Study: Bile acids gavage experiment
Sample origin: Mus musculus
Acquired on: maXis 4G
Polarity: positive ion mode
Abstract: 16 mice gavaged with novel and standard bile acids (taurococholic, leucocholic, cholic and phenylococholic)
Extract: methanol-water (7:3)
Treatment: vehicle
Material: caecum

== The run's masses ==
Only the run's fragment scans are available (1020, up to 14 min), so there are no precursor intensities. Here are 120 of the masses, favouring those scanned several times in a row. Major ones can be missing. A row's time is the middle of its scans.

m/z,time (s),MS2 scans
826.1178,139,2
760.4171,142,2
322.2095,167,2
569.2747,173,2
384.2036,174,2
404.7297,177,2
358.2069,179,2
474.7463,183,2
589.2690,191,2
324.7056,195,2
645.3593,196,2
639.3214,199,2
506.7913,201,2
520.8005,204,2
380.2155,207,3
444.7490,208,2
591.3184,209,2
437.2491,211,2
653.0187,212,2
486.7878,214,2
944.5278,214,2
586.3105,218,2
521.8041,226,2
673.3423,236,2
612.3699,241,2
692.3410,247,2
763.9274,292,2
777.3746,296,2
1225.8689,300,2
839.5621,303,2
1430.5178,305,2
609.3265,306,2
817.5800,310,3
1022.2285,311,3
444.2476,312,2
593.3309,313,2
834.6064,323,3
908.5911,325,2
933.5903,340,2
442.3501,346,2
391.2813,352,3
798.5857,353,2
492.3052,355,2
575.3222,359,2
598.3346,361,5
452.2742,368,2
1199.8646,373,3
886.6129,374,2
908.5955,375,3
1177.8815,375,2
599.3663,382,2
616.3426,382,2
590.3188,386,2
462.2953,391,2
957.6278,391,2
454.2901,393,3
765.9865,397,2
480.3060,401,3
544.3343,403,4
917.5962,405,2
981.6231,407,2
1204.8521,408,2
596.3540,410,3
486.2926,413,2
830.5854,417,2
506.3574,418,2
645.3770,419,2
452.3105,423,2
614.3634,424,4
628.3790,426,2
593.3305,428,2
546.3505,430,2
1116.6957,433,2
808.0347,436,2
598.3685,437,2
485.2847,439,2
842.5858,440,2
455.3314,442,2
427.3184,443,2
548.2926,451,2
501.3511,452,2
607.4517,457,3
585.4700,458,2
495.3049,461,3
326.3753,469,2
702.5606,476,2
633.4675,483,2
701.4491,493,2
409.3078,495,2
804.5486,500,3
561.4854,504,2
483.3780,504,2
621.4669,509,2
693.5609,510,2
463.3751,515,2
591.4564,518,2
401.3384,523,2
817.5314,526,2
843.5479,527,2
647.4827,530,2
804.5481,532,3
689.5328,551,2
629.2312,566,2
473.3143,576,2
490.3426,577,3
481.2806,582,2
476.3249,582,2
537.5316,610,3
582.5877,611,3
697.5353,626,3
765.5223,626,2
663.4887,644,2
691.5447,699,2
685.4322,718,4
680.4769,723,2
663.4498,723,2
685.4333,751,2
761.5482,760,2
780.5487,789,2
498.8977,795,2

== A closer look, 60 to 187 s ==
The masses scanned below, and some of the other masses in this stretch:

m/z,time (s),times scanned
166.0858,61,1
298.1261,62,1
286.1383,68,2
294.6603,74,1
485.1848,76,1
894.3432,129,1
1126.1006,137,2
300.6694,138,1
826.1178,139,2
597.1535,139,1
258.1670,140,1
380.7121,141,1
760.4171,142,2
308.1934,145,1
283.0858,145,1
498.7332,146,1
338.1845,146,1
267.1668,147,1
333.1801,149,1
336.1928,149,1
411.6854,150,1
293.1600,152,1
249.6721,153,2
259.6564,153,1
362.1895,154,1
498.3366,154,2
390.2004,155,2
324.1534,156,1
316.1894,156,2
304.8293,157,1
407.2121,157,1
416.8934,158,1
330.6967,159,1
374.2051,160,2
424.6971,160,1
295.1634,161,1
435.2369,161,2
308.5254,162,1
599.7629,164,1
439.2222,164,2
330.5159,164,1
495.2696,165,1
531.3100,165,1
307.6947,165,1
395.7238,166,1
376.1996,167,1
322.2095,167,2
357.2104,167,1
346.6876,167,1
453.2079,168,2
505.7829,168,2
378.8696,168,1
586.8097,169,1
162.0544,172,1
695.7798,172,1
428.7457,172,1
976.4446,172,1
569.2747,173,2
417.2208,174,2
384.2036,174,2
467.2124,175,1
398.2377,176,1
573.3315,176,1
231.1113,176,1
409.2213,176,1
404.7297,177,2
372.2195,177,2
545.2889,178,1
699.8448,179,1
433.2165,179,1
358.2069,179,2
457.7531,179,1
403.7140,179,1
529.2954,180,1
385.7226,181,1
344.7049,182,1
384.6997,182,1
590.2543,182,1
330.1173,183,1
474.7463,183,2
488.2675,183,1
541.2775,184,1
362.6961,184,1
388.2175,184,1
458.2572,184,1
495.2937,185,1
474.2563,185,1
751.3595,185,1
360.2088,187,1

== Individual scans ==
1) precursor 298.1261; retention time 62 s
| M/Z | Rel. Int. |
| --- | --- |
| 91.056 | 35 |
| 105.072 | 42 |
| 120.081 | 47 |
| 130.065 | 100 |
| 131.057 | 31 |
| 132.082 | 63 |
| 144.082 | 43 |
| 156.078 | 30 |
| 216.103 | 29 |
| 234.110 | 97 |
C14H20NO6+; most likely C14H19NO6 as [M+H]+. No structure assigned. Class: Carboxylic acids and derivatives.
Ranked candidates for C14H19NO6 [M+H]+: 28% O=C(O)C(Cc1ccccc1)NCC1(O)OCC(O)C1O; 5% O=CC(NC(Cc1ccccc1)C(=O)O)C(O)C(O)CO (in silico); 3% O=C(O)C(Cc1ccccc1)N=CC(O)C(O)C(O)CO (in silico); 64% not listed
Peak assignments: 216.103 = C13H14NO2+; 144.082 = C10H10N+; 132.082 = C9H10N+; 130.065 = C9H8N+; 120.081 = C8H10N+

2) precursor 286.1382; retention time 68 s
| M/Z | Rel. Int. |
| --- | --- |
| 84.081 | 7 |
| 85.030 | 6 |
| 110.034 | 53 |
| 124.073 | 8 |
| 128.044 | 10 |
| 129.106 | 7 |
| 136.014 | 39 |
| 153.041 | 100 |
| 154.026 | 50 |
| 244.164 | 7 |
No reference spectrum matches. Formula: undetermined. By mass alone: 84.081 C5H10N+.

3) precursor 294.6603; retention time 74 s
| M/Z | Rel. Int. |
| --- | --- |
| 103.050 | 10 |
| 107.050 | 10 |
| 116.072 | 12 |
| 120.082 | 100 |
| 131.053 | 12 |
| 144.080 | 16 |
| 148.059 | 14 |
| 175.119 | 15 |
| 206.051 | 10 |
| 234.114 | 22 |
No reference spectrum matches. Formula: undetermined.

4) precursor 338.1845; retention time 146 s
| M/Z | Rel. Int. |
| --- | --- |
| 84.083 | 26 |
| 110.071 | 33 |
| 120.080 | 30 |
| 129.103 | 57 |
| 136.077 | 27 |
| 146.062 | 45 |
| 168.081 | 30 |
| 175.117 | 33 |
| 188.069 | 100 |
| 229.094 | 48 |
Best ion formula, uncertain: C20H24N3O2+.

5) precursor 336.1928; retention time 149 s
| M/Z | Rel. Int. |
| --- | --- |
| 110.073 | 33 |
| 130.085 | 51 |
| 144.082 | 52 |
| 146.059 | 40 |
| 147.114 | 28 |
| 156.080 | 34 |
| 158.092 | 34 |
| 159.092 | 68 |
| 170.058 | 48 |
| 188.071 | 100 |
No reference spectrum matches. Formula: undetermined. By mass alone: 159.092 C10H11N2+. Possible markers: 159.092 (tryptophan immonium).

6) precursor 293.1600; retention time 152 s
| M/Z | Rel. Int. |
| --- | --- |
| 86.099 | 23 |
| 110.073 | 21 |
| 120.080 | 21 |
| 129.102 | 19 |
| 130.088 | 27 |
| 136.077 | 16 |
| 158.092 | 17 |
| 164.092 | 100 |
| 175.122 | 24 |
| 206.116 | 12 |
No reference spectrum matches. Formula: undetermined. By mass alone: 158.092 C6H12N3O2+, 136.077 C8H10NO+. Possible markers: 136.077 (tyrosine immonium).

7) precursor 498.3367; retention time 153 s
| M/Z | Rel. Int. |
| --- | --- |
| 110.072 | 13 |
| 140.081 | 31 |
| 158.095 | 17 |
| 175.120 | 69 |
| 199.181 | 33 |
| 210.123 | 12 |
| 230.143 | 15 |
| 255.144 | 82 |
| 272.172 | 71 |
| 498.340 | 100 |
C23H44N7O5+; most likely C23H43N7O5 as [M+H]+. No structure assigned.
Ranked candidates for C23H43N7O5 [M+H]+: 5% CCC(C)C(N)C(=O)NC(C(=O)N1CCCC1C(=O)NC(CCCNC(=N)N)C(=O)O)C(C)CC (in silico); 3% CCC(C)C(NC(=O)C(N)CC(C)C)C(=O)N1CCCC1C(=O)NC(CCCNC(=N)N)C(=O)O (in silico); 3% CCC(C)C(N)C(=O)NC(CC(C)C)C(=O)N1CCCC1C(=O)NC(CCCNC(=N)N)C(=O)O (in silico); 89% not listed
Peak assignments: 498.340 = C23H44N7O5+ precursor; 272.172 = C11H22N5O3+; 255.144 = C9H17N7O2+•; 199.181 = C11H23N2O+; 175.120 = C6H15N4O2+; 110.072 = C5H8N3+

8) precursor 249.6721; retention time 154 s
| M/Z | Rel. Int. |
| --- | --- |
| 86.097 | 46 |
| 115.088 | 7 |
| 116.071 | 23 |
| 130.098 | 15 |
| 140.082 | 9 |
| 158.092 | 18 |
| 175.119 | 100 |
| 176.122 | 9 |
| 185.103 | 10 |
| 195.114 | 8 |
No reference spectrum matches. Formula: undetermined.

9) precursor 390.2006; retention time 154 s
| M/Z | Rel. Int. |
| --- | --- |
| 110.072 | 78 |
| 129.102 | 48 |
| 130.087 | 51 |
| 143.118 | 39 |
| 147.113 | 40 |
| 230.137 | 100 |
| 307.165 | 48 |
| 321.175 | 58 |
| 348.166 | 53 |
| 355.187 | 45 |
Best ion formula, uncertain: C20H28N3O5+. Another ion of the same compound would help confirm this.
Peak assignments: 307.165 = C16H23N2O4+ (C4H5NO lost); 147.113 = C6H15N2O2+; 143.118 = C7H15N2O+; 130.087 = C6H12NO2+; 129.102 = C6H13N2O+; 110.072 = C5H8N3+

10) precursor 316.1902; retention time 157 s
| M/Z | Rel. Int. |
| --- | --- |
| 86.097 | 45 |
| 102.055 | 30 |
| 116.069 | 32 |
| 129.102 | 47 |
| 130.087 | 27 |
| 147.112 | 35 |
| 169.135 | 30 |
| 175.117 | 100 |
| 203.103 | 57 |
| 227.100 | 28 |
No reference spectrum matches. Formula: undetermined. By mass alone: 169.135 C9H17N2O+, 130.087 C6H12NO2+, 102.055 C4H8NO2+, 86.097 C5H12N+. Possible markers: 86.097 (leucine or isoleucine immonium).

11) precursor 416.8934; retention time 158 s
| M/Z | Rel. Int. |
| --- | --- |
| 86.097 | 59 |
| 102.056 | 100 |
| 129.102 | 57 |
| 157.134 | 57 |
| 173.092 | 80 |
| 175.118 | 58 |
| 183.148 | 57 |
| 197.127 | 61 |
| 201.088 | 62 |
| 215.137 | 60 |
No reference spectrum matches. Formula: undetermined. By mass alone: 173.092 C7H13N2O3+, 102.056 C4H8NO2+, 86.097 C5H12N+. Possible markers: 86.097 (leucine or isoleucine immonium).

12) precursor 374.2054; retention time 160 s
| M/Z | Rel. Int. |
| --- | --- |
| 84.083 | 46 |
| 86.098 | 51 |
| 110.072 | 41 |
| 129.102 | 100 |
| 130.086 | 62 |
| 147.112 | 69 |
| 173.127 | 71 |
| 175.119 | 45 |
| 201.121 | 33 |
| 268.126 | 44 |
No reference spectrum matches. Formula: undetermined.

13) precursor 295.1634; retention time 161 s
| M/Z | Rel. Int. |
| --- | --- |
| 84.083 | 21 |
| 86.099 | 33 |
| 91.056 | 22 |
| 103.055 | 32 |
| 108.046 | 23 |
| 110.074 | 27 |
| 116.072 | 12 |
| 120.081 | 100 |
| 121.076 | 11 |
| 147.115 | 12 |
C15H23N2O4+; most likely C15H22N2O4 as [M+H]+. No structure assigned.
Peak assignments: 121.076 = C7H9N2+; 120.081 = C8H10N+; 103.055 = C8H7+

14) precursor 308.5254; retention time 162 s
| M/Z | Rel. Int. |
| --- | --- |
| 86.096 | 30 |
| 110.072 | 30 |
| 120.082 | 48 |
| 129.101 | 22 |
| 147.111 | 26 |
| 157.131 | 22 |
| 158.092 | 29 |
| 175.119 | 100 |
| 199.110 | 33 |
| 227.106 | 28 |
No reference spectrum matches. Formula: undetermined. By mass alone: 86.096 C5H12N+. Possible markers: 86.096 (leucine or isoleucine immonium).

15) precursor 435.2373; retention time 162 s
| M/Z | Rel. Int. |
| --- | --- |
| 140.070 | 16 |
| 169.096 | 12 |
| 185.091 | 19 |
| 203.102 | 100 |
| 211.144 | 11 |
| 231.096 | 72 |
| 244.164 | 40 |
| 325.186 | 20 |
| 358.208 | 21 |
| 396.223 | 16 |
Probably not a sample metabolite as such: magnesium adduct ion, MgC15H38N3O8Na+.

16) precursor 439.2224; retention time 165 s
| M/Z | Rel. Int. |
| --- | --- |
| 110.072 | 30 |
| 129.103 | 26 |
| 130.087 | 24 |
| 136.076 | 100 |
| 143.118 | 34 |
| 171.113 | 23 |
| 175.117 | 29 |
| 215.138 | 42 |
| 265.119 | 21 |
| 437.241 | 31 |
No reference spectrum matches. Formula: undetermined. By mass alone: 136.076 C8H10NO+, 130.087 C6H12NO2+. Possible markers: 136.076 (tyrosine immonium).

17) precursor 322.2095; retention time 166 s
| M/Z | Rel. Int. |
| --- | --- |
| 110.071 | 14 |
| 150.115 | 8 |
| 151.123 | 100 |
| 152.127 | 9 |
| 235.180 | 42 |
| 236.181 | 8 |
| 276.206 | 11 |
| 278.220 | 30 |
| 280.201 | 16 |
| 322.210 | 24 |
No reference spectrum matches. Formula: undetermined. Mass differences fit C2H2O to 280.201, CH2O2 to 276.206. By mass alone: 151.123 C9H15N2+, 110.071 C5H8N3+.

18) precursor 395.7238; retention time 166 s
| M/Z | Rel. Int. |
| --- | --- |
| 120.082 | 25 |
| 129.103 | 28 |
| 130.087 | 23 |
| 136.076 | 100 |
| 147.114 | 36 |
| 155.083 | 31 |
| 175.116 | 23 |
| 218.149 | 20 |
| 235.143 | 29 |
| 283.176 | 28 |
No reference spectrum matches. Formula: undetermined. By mass alone: 136.076 C8H10NO+, 130.087 C6H12NO2+, 129.103 C6H13N2O+, 120.082 C8H10N+. Possible markers: 136.076 (tyrosine immonium), 120.082 (phenylalanine immonium).

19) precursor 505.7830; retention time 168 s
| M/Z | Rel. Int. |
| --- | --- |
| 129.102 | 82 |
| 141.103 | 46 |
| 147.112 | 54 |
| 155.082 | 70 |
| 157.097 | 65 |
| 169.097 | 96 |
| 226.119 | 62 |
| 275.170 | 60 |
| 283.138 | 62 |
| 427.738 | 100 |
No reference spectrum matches. Formula: undetermined. By mass alone: 147.112 C6H15N2O2+, 141.103 C7H13N2O+.

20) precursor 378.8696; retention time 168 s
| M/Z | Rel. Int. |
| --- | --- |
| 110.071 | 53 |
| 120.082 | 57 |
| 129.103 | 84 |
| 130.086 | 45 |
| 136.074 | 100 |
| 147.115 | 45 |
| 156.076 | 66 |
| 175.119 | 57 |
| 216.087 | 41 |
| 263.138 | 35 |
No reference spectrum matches. Formula: undetermined. By mass alone: 156.076 C6H10N3O2+, 129.103 C6H13N2O+, 110.071 C5H8N3+. Possible markers: 110.071 (histidine immonium).

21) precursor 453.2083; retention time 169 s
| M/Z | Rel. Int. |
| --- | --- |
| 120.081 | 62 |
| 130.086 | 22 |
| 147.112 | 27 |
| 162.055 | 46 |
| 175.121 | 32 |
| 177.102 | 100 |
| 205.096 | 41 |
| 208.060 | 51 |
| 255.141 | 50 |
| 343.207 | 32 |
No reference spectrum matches. Formula: undetermined. By mass alone: 120.081 C8H10N+. Possible markers: 120.081 (phenylalanine immonium).

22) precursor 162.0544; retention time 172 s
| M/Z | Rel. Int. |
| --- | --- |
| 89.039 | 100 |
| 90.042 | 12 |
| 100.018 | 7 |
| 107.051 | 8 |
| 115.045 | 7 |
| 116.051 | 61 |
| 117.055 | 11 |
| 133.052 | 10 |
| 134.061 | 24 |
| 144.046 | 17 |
C9H8NO2+; most likely C9H7NO2 as [M+H]+. No structure assigned. Class: Quinolines and derivatives. This scan alone may not settle the call.
Ranked candidates for C9H7NO2 [M+H]+: 11% 2,8-Quinolinediol, O=c1ccc2cccc(O)c2[nH]1; 4% quinoline-2,6-diol, Oc1ccc2nc(O)ccc2c1; 3% Quinoline-4,8-diol, Oc1ccnc2c(O)cccc12; 82% not listed
Peak assignments: 134.061 = C8H8NO+ (CO lost); 116.051 = C8H6N+ (CH2O2 lost); 89.039 = C7H5+ (C2H3NO2 lost)

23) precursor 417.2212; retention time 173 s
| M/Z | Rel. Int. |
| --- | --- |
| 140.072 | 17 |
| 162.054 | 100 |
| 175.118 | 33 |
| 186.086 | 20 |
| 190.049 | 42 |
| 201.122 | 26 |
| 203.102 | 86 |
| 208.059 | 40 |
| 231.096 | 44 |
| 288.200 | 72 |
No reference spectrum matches. Formula: undetermined. By mass alone: 140.072 C7H10NO2+.

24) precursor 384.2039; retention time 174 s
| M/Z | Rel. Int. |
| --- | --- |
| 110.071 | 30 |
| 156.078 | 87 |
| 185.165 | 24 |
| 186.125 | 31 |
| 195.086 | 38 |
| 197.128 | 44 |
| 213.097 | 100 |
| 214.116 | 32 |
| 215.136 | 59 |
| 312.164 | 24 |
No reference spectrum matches. Formula: undetermined. By mass alone: 110.071 C5H8N3+. Possible markers: 110.071 (histidine immonium).

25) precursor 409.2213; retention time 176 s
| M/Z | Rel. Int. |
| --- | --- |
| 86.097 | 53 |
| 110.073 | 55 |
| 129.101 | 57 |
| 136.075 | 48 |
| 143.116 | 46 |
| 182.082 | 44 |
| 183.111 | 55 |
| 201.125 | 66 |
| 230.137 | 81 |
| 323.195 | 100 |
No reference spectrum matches. Formula: undetermined. By mass alone: 86.097 C5H12N+. Possible markers: 86.097 (leucine or isoleucine immonium).

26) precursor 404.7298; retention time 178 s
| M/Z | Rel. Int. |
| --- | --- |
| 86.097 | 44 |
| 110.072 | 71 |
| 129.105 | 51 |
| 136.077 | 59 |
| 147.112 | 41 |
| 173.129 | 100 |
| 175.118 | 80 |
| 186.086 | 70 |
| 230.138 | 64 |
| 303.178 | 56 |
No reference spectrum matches. Formula: undetermined. By mass alone: 136.077 C8H10NO+, 86.097 C5H12N+. Possible markers: 136.077 (tyrosine immonium), 86.097 (leucine or isoleucine immonium).

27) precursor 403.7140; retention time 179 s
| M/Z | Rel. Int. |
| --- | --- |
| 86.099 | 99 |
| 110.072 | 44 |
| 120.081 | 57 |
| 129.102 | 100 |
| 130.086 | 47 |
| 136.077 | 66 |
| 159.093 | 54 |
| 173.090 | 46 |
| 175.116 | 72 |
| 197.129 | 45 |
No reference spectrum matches. Formula: undetermined. By mass alone: 159.093 C10H11N2+, 120.081 C8H10N+. Possible markers: 159.093 (tryptophan immonium), 120.081 (phenylalanine immonium).

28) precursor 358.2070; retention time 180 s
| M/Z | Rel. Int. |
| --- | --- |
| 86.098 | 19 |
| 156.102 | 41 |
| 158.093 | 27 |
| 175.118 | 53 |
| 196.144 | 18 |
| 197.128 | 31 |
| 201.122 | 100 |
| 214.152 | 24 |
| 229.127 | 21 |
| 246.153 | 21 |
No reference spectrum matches. Formula: undetermined.

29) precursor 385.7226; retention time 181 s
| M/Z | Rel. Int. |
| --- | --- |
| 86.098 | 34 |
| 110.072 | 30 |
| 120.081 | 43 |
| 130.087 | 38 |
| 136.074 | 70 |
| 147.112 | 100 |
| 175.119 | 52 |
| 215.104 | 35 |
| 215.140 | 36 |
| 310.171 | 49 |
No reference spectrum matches. Formula: undetermined. By mass alone: 130.087 C6H12NO2+, 120.081 C8H10N+. Possible markers: 120.081 (phenylalanine immonium).

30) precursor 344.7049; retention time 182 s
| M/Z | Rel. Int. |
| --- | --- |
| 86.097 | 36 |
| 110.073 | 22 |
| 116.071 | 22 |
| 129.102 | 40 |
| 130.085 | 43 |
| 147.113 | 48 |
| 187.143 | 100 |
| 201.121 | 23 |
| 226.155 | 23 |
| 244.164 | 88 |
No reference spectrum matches. Formula: undetermined. By mass alone: 116.071 C5H10NO2+, 86.097 C5H12N+. Possible markers: 86.097 (leucine or isoleucine immonium).

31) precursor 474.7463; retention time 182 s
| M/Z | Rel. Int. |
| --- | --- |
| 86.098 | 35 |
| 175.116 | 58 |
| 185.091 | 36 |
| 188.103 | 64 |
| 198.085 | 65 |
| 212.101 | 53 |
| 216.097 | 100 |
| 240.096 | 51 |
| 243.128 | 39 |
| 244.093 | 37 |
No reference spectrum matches. Formula: undetermined.

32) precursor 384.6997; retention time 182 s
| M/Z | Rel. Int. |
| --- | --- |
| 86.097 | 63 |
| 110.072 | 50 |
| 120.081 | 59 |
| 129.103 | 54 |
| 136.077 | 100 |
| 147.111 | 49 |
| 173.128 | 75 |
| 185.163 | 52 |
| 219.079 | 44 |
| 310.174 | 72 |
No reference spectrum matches. Formula: undetermined. By mass alone: 129.103 C6H13N2O+, 120.081 C8H10N+, 86.097 C5H12N+. Possible markers: 120.081 (phenylalanine immonium), 86.097 (leucine or isoleucine immonium).

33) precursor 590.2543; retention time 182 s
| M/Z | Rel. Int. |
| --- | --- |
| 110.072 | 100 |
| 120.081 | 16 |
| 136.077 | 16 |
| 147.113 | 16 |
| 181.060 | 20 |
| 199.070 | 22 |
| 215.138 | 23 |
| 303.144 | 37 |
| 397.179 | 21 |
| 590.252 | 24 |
C26H36N7O9+; most likely C26H35N7O9 as [M+H]+. No structure assigned. This scan alone may not settle the call.
Ranked candidates for C26H35N7O9 [M+H]+: 19% CC(NC(=O)C(CO)NC(=O)C(N)CCC(=O)O)C(=O)NC(Cc1cnc[nH]1)C(=O)NC(Cc1ccccc1)C(=O)O (in silico); 81% not listed
Peak assignments: 590.252 = C26H36N7O9+ precursor; 181.060 = C8H9N2O3+; 147.113 = C6H15N2O2+; 136.077 = C8H10NO+; 120.081 = C8H10N+; 110.072 = C5H8N3+

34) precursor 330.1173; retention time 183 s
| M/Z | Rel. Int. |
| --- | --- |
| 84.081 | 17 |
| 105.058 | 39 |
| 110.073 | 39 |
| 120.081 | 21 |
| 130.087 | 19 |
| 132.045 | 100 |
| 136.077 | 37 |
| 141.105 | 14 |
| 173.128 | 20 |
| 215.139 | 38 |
Best ion formula, uncertain: C15H16N5O4+. This scan alone may not settle the call.
Peak assignments: 132.045 = C8H6NO+; 120.081 = C8H10N+; 105.058 = C7H7N+•; 84.081 = C5H10N+

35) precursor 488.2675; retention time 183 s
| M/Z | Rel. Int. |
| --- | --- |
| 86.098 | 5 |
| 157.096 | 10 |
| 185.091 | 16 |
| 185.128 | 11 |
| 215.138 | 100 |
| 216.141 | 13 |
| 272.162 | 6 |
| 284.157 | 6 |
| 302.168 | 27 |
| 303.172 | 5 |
C21H38N5O8+; most likely C21H37N5O8 as [M+H]+. No structure assigned. This scan alone may not settle the call.
Peak assignments: 302.168 = C8H24N5O7+; 284.157 = C8H22N5O6+; 272.162 = C12H22N3O4+; 185.091 = C6H11N5O2+•

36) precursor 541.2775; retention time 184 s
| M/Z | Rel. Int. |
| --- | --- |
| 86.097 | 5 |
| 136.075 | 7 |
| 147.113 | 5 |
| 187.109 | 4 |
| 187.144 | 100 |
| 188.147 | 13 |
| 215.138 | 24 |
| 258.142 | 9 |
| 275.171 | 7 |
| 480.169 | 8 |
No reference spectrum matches. Formula: undetermined. By mass alone: 147.113 C6H15N2O2+, 86.097 C5H12N+.

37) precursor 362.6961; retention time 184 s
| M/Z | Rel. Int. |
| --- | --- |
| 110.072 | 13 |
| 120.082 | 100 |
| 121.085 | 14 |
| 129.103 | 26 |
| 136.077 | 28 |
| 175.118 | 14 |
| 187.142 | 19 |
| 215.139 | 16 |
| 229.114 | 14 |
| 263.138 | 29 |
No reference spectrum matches. Formula: undetermined. By mass alone: 136.077 C8H10NO+, 129.103 C6H13N2O+, 120.082 C8H10N+. Possible markers: 136.077 (tyrosine immonium), 120.082 (phenylalanine immonium).

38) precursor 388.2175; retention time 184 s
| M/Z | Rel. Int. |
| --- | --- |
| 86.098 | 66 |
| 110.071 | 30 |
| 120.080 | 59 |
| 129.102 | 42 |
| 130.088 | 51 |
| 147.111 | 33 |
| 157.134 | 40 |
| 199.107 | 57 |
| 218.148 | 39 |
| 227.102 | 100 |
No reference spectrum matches. Formula: undetermined. By mass alone: 157.134 C8H17N2O+, 110.071 C5H8N3+. Possible markers: 110.071 (histidine immonium).

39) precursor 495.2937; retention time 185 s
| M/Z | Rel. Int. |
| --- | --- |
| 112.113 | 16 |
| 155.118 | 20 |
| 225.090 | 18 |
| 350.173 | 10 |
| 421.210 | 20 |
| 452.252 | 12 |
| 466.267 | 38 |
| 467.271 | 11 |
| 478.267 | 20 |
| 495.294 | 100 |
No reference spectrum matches. Formula: undetermined. By mass alone: 112.113 C7H14N+.

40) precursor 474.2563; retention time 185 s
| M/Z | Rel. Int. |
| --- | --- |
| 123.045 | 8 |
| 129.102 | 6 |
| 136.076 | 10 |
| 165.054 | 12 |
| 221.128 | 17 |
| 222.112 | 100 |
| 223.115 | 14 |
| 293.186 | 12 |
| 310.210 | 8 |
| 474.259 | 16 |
C25H36N3O6+; most likely C25H35N3O6 as [M+H]+. No structure assigned.
Ranked candidates for C25H35N3O6 [M+H]+: 25% Di-dihydrocaffeoyl spermidine, O=C(CCc1ccc(O)c(O)c1)NCCCCNCCCNC(=O)CCc1ccc(O)c(O)c1; 20% NCCCCN(CCCNC(=O)CCc1ccc(O)c(O)c1)C(=O)CCc1ccc(O)c(O)c1; 17% NCCCN(CCCCNC(=O)CCc1ccc(O)c(O)c1)C(=O)CCc1ccc(O)c(O)c1; 38% not listed
Peak assignments: 474.259 = C25H36N3O6+ precursor; 293.186 = C16H25N2O3+; 222.112 = C12H16NO3+; 165.054 = C9H9O3+; 136.076 = C8H10NO+; 129.102 = C6H13N2O+; 123.045 = C7H7O2+

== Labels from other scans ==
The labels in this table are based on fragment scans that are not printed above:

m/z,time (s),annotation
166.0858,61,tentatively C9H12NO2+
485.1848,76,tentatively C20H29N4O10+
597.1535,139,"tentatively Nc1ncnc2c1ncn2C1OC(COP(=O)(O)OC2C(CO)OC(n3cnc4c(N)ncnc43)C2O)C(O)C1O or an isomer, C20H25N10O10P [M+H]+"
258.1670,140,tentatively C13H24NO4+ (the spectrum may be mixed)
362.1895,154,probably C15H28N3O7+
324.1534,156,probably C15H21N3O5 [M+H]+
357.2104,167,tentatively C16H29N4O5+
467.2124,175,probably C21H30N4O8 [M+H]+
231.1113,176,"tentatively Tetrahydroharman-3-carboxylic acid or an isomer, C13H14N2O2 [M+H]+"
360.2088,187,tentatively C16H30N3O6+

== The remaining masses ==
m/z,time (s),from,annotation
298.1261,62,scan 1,probably C14H19NO6 [M+H]+
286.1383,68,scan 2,unlabelled
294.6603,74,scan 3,unlabelled
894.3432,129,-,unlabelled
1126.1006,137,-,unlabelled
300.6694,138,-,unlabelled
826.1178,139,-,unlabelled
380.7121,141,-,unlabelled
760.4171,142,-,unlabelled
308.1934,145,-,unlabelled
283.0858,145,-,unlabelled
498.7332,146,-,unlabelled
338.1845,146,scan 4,tentatively C20H24N3O2+
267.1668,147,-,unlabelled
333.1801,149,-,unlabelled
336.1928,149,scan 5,unlabelled
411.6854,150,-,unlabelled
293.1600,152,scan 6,unlabelled
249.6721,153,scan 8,unlabelled
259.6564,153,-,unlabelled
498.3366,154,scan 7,probably C23H43N7O5 [M+H]+
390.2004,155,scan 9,tentatively C20H28N3O5+
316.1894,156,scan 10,unlabelled
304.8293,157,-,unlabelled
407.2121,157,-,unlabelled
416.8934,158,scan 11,unlabelled
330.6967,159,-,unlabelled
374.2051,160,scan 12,unlabelled
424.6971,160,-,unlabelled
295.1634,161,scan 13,probably C15H22N2O4 [M+H]+
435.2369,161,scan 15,probably a magnesium adduct ion
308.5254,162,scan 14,unlabelled
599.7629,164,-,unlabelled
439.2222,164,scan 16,unlabelled
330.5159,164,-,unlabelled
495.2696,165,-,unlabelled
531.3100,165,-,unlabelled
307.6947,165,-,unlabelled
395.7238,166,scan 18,unlabelled
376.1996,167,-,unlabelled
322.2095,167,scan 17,unlabelled
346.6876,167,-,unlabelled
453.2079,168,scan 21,unlabelled
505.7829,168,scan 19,unlabelled
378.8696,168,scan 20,unlabelled
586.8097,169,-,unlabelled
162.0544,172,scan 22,probably C9H7NO2 [M+H]+
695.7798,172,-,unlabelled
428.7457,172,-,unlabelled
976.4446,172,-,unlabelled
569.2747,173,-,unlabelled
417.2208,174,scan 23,unlabelled
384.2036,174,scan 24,unlabelled
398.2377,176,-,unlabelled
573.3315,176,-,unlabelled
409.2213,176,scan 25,unlabelled
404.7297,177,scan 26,unlabelled
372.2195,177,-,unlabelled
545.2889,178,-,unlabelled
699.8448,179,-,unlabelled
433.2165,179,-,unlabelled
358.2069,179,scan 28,unlabelled
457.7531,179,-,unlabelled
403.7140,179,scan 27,unlabelled
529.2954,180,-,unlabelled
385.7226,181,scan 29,unlabelled
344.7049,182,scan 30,unlabelled
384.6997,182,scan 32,unlabelled
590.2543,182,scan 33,probably C26H35N7O9 [M+H]+
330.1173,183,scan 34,tentatively C15H16N5O4+
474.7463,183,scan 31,unlabelled
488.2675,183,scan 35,probably C21H37N5O8 [M+H]+
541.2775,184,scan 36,unlabelled
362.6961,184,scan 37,unlabelled
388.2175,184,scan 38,unlabelled
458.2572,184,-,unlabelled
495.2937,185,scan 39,unlabelled
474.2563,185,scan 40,probably C25H35N3O6 [M+H]+
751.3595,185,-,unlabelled